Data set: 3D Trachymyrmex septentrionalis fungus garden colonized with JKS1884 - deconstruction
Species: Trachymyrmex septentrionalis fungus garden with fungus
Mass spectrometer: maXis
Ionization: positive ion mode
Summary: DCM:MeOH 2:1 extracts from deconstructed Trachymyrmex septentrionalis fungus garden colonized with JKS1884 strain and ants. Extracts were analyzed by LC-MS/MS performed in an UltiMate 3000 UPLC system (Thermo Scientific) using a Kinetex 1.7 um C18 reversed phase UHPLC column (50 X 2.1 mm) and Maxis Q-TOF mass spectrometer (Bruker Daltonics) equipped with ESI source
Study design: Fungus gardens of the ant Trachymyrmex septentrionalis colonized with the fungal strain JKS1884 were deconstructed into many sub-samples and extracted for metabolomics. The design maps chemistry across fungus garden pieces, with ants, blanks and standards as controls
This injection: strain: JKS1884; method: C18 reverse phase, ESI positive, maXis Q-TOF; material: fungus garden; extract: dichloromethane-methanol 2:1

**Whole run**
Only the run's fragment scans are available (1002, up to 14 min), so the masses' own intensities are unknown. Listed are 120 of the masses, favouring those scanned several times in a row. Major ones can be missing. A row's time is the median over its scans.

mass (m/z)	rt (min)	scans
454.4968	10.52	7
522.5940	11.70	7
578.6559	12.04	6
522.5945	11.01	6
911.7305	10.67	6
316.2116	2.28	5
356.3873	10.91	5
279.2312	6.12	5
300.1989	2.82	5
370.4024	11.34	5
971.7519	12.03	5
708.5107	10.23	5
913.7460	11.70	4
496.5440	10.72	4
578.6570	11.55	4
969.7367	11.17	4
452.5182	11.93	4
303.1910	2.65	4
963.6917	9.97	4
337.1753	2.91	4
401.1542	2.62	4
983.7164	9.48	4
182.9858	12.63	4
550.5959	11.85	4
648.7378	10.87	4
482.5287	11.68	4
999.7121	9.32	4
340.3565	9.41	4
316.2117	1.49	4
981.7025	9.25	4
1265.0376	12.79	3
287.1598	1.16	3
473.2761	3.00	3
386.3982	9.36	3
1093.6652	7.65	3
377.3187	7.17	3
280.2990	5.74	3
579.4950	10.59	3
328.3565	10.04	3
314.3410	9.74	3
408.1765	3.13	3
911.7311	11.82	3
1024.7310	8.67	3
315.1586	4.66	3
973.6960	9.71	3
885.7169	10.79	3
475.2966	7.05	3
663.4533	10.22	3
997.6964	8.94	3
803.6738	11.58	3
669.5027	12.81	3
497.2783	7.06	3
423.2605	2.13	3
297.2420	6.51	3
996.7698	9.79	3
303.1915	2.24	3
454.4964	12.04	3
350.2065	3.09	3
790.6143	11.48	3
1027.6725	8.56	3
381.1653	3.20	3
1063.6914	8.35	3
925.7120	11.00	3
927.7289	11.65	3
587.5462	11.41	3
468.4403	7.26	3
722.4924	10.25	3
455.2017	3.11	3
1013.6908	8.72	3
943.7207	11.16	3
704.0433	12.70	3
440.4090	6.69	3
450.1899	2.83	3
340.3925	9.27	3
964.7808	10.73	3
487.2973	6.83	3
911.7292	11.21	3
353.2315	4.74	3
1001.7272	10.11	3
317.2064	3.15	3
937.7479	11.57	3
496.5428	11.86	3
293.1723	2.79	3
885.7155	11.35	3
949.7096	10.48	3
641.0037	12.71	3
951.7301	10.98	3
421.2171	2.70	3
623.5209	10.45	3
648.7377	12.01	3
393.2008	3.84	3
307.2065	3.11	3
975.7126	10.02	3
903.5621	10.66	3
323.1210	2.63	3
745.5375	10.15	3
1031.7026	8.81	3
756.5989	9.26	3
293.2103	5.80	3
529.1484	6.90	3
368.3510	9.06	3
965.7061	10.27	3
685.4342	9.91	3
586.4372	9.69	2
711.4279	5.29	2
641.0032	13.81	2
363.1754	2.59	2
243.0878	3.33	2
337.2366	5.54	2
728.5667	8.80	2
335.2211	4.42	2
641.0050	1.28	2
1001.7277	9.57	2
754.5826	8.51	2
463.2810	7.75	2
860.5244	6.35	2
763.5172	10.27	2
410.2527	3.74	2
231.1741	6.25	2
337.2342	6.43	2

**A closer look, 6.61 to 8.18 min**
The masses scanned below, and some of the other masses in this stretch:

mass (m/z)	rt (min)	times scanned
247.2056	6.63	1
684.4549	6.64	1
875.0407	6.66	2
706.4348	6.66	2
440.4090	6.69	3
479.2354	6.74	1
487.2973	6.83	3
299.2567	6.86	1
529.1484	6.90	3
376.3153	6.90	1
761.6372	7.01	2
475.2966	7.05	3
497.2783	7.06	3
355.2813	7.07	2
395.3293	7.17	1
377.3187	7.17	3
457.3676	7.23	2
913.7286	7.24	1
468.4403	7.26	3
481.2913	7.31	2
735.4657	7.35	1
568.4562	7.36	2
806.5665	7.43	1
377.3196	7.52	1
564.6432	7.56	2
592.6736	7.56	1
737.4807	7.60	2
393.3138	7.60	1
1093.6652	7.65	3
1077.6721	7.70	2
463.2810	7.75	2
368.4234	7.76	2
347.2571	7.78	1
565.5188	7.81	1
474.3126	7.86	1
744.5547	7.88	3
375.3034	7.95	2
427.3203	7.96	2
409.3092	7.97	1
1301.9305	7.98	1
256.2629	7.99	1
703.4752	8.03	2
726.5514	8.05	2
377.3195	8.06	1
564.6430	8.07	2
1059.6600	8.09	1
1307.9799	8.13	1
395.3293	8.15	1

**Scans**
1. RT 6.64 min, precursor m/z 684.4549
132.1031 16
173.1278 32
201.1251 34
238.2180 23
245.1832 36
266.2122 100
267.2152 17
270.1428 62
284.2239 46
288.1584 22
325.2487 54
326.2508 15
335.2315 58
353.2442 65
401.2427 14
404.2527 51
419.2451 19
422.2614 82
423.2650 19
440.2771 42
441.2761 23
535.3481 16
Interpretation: Ion C34H62N5O9+, likely [M+H]+ of C34H61N5O9; structure open. Confidence 0.98. Class: Peptidomimetics.
Peak assignments: 132.1031: C6H14NO2+; 201.1251: C9H17N2O3+; 238.2180: C15H28NO+; 266.2122: C16H28NO2+; 270.1428: C7H20N5O6+; 284.2239: C16H30NO3+; 325.2487: C18H33N2O3+; 353.2442: C19H33N2O4+; 404.2527: C17H34N5O6+; 419.2451: C24H35O6+; 422.2614: C17H36N5O7+; 440.2771: C22H38N3O6+; 441.2761: C23H39NO7+•

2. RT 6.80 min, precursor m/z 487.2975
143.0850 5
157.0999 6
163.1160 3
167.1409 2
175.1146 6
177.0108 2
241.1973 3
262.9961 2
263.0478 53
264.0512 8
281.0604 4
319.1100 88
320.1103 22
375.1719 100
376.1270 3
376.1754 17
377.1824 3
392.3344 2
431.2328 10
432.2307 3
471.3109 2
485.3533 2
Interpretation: Tentatively CC(C)(C)c1cc2c(c(C(C)(C)C)c1)OP(=O)(O)Oc1c(cc(C(C)(C)C)cc1C(C)(C)C)C2 (C29H43O4P, [M+H]+). Confidence 0.56.
Peak assignments: 263.0478: C13H12O4P+; 319.1100: C17H20O4P+; 375.1719: C21H28O4P+
Ranked candidates for C29H43O4P [M+H]+: CC(C)(C)c1cc2c(c(C(C)(C)C)c1)OP(=O)(O)Oc1c(cc(C(C)(C)C)cc1C(C)(C)C)C2: 56%; not listed: 44%

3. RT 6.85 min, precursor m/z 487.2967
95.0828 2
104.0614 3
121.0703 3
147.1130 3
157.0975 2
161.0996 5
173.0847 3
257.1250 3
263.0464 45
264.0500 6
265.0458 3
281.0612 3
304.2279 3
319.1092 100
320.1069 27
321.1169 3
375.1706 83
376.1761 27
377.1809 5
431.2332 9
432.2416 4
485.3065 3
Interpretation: Ion C29H44O4P+, likely [M+H]+ of C29H43O4P; structure open. A better scan would help confirm this. Confidence 0.76.
Peak assignments: 263.0464: C13H12O4P+; 319.1092: C17H20O4P+
Ranked candidates for C29H43O4P [M+H]+: CC(C)(C)c1cc2c(c(C(C)(C)C)c1)OP(=O)(O)Oc1c(cc(C(C)(C)C)cc1C(C)(C)C)C2: 17%; not listed: 83%

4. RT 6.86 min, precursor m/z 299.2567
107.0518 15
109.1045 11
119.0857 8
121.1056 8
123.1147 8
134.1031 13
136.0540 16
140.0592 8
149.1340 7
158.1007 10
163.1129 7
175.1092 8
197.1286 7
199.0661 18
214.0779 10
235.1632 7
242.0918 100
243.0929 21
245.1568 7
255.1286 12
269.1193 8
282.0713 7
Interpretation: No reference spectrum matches. No formula scored well.

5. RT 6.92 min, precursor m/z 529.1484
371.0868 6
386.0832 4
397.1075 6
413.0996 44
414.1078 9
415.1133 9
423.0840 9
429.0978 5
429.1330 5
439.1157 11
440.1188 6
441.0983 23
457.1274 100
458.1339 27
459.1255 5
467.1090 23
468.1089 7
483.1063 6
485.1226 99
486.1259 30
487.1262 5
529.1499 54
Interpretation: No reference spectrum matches. Tentative formulas, best first: C22H29N2O11S+, score 0.13.

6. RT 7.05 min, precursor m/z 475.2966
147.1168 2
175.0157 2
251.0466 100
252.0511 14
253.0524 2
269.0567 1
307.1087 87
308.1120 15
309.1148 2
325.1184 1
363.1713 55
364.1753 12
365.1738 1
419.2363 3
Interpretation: Ion C28H44O4P+, likely [M+H]+ of C28H43O4P; structure open. Confidence 0.90.
Peak assignments: 251.0466: C12H12O4P+; 363.1713: C20H28O4P+

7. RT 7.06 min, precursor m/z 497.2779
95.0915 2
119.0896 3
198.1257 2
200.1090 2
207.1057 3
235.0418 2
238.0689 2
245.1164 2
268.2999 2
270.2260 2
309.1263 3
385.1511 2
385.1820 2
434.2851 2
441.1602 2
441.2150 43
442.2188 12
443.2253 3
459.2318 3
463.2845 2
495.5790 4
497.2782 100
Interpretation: Appears at about the same time as scan 6, and together they fit one molecule, C28H43O4P, as [M+H]+ there and [M+Na]+ here. The ion is then C28H43NaO4P+.

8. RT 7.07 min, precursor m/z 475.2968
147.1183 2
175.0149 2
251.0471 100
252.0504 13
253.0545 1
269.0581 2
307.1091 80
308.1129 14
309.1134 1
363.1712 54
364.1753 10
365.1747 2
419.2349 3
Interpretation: Ion C28H44O4P+, likely [M+H]+ of C28H43O4P; structure open. Confidence 0.90.
Peak assignments: 251.0471: C12H12O4P+; 307.1091: C16H20O4P+; 363.1712: C20H28O4P+

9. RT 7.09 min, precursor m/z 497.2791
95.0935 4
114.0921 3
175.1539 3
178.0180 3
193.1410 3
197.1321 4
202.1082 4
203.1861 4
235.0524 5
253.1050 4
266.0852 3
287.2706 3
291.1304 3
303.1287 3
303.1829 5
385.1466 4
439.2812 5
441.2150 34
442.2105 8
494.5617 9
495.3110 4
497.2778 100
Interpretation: Appears at about the same time as scan 6, and together they fit one molecule, C28H43O4P, as [M+H]+ there and [M+Na]+ here. The ion is then C28H43NaO4P+.

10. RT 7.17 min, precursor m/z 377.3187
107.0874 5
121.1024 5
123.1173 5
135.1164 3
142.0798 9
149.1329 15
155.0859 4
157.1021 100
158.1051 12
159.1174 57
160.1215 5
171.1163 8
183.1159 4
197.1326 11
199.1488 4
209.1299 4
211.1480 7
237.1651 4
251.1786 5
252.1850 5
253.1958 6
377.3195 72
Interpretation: Best ion formula, uncertain: C28H41+. Confidence 0.75.
Peak assignments: 121.1024: C9H13+; 123.1173: C9H15+; 149.1329: C11H17+; 157.1021: C12H13+; 159.1174: C12H15+; 197.1326: C15H17+; 199.1488: C15H19+; 211.1480: C16H19+; 237.1651: C18H21+; 253.1958: C19H25+; 377.3195: C28H41+ precursor

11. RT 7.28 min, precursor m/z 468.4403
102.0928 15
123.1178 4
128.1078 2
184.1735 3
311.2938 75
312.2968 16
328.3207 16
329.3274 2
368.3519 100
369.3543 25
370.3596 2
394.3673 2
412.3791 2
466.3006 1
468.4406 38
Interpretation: [M+H]+ of C29H57NO3; a weak lead is CCCCCCCCCCCCCCCCCC(=O)OCCN1C(C)(C)CC(O)CC1(C)C or something close to it. Confidence 0.63.
Peak assignments: 123.1178: C9H15+; 311.2938: C20H39O2+; 328.3207: C20H42NO2+; 368.3519: C23H46NO2+; 468.4406: C29H58NO3+ precursor

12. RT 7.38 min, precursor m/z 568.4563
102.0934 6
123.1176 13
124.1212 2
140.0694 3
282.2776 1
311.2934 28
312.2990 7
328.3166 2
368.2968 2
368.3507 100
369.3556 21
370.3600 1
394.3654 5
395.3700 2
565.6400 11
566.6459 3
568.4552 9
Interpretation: Best ion formula, uncertain: C33H62NO6+. A better scan would help confirm this.

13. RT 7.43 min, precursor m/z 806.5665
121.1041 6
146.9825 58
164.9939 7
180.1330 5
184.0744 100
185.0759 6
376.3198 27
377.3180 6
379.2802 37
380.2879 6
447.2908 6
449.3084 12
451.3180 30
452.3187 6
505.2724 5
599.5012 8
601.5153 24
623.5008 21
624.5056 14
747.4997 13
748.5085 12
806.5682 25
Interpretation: Probably PC 38:6, C46H80NO8P, as [M+H]+. Confidence 0.75.
Peak assignments: 184.0744: C5H15NO4P+; 377.3180: C21H46O3P+; 449.3084: C26H44NO3P+•; 451.3180: C23H48O6P+; 505.2724: C28H42O6P+; 747.4997: C43H72O8P+ loss of C3H9N; 748.5085: C43H73O8P+•; 806.5682: C46H81NO8P+ precursor

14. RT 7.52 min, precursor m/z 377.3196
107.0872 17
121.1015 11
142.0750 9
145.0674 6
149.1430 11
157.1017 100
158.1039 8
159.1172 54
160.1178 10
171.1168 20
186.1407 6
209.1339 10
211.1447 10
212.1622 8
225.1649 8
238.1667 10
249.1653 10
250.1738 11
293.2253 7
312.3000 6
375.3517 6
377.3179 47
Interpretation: Best ion formula, uncertain: C28H41+. Confidence 0.83.
Peak assignments: 121.1015: C9H13+; 157.1017: C12H13+; 159.1172: C12H15+; 171.1168: C13H15+; 209.1339: C16H17+; 225.1649: C17H21+; 249.1653: C19H21+; 250.1738: C19H22+•; 377.3179: C28H41+ precursor

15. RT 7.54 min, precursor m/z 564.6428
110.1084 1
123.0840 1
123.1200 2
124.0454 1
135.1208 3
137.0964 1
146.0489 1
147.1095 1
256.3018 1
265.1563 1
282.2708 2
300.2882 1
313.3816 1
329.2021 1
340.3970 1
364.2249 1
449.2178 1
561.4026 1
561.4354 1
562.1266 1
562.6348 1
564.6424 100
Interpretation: Best ion formula, uncertain: C39H82N+.

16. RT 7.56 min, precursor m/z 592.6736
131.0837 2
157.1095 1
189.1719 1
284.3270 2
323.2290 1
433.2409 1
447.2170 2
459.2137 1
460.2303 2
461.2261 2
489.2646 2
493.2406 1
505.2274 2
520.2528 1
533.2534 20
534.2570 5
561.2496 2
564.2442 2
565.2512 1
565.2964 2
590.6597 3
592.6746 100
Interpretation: Best ion formula, uncertain: C41H86N+. A better scan would help confirm this.

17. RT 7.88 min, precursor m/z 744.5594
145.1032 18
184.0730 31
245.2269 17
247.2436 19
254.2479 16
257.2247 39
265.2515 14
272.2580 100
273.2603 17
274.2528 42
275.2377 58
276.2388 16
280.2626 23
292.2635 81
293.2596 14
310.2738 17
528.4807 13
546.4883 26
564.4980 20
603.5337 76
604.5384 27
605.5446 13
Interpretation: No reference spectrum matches. No formula scored well. Neutral losses: C6H12O6 to 564.4980.

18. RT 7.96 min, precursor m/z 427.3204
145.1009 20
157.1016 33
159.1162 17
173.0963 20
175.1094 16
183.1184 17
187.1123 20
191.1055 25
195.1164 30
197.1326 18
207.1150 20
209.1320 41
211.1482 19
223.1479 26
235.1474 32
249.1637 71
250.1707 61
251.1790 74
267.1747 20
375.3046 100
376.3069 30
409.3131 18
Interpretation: Best ion formula, uncertain: C28H43O3+.

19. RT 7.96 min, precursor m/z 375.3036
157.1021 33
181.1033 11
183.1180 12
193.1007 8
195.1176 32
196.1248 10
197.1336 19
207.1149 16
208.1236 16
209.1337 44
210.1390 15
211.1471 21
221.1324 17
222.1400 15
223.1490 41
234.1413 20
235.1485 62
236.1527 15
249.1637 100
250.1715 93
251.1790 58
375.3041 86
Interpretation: Best ion formula, uncertain: C28H39+. Another ion of the same compound would help confirm this. Confidence 0.56.
Peak assignments: 157.1021: C12H13+; 183.1180: C14H15+; 195.1176: C15H15+; 197.1336: C15H17+; 209.1337: C16H17+; 221.1324: C17H17+; 222.1400: C17H18+•; 223.1490: C17H19+; 234.1413: C18H18+•; 235.1485: C18H19+; 249.1637: C19H21+; 250.1715: C19H22+•; 251.1790: C19H23+; 375.3041: C28H39+ precursor

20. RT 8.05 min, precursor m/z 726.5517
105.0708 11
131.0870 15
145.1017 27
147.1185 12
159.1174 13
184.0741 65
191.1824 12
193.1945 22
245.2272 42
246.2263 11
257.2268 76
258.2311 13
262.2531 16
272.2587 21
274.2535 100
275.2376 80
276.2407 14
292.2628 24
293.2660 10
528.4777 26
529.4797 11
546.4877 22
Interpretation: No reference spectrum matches. No formula scored well. Small ions: 159.1174 C12H15+, 145.1017 C11H13+, 105.0708 C8H9+.

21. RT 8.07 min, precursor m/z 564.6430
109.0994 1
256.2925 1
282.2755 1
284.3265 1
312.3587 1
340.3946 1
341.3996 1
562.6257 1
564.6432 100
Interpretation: Ion formula C39H82N+; adduct and structure open. A better scan would help confirm this.

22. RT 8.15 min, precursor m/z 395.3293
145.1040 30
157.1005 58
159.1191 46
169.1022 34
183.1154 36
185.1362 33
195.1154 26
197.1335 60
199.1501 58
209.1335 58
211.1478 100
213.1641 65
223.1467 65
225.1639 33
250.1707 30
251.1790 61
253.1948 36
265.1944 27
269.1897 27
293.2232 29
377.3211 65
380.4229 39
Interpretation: Ion formula C28H43O+; adduct and structure open.

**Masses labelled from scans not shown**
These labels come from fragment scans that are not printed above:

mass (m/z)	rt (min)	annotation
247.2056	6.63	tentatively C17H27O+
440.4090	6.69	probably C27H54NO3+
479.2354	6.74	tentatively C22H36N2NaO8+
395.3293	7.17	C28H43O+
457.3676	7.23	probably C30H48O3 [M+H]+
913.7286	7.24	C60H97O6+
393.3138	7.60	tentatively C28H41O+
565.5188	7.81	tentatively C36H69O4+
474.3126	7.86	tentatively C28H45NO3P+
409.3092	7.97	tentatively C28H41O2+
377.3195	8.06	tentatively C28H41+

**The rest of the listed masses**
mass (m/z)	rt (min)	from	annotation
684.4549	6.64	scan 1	probably C34H61N5O9 [M+H]+
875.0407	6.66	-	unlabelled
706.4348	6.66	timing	probably [M+Na]+ of the molecule that gives 684.4549 (C34H61N5O9)
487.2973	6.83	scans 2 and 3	tentatively CC(C)(C)c1cc2c(c(C(C)(C)C)c1)OP(=O)(O)Oc1c(cc(C(C)(C)C)cc1C(C)(C)C)C2, C29H43O4P [M+H]+, usually a lab contaminant
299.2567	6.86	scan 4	unlabelled
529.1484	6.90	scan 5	unlabelled
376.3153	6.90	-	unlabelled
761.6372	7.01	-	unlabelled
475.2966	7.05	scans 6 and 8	probably C28H43O4P [M+H]+
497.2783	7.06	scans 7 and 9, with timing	probably [M+Na]+ of the molecule that gives 475.2966 (C28H43O4P)
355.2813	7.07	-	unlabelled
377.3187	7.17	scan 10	tentatively C28H41+
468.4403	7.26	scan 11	tentatively CCCCCCCCCCCCCCCCCC(=O)OCCN1C(C)(C)CC(O)CC1(C)C or an isomer, C29H57NO3 [M+H]+, usually a lab contaminant
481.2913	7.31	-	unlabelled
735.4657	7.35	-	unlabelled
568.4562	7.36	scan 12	tentatively C33H62NO6+
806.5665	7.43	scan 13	likely PC 38:6, C46H80NO8P [M+H]+
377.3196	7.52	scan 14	tentatively C28H41+
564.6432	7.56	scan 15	tentatively C39H82N+
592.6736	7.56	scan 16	tentatively C41H86N+
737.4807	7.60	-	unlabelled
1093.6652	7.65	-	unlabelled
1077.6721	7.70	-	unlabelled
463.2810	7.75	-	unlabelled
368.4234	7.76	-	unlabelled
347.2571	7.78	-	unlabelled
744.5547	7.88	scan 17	unlabelled
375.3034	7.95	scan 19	tentatively C28H39+
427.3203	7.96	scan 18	tentatively C28H43O3+
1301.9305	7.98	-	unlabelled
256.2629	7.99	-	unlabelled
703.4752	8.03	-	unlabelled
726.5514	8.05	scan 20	unlabelled
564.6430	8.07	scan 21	probably C39H82N+
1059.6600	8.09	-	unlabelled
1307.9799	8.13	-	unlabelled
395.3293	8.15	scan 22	probably C28H43O+

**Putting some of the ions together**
- At 6.64 min, 2 masses probably come from one molecule, C34H61N5O9: 684.4549 [M+H]+ and 706.4348 [M+Na]+.
- At 7.05 min, 2 masses probably come from one molecule, C28H43O4P: 475.2966 [M+H]+ and 497.2783 [M+Na]+.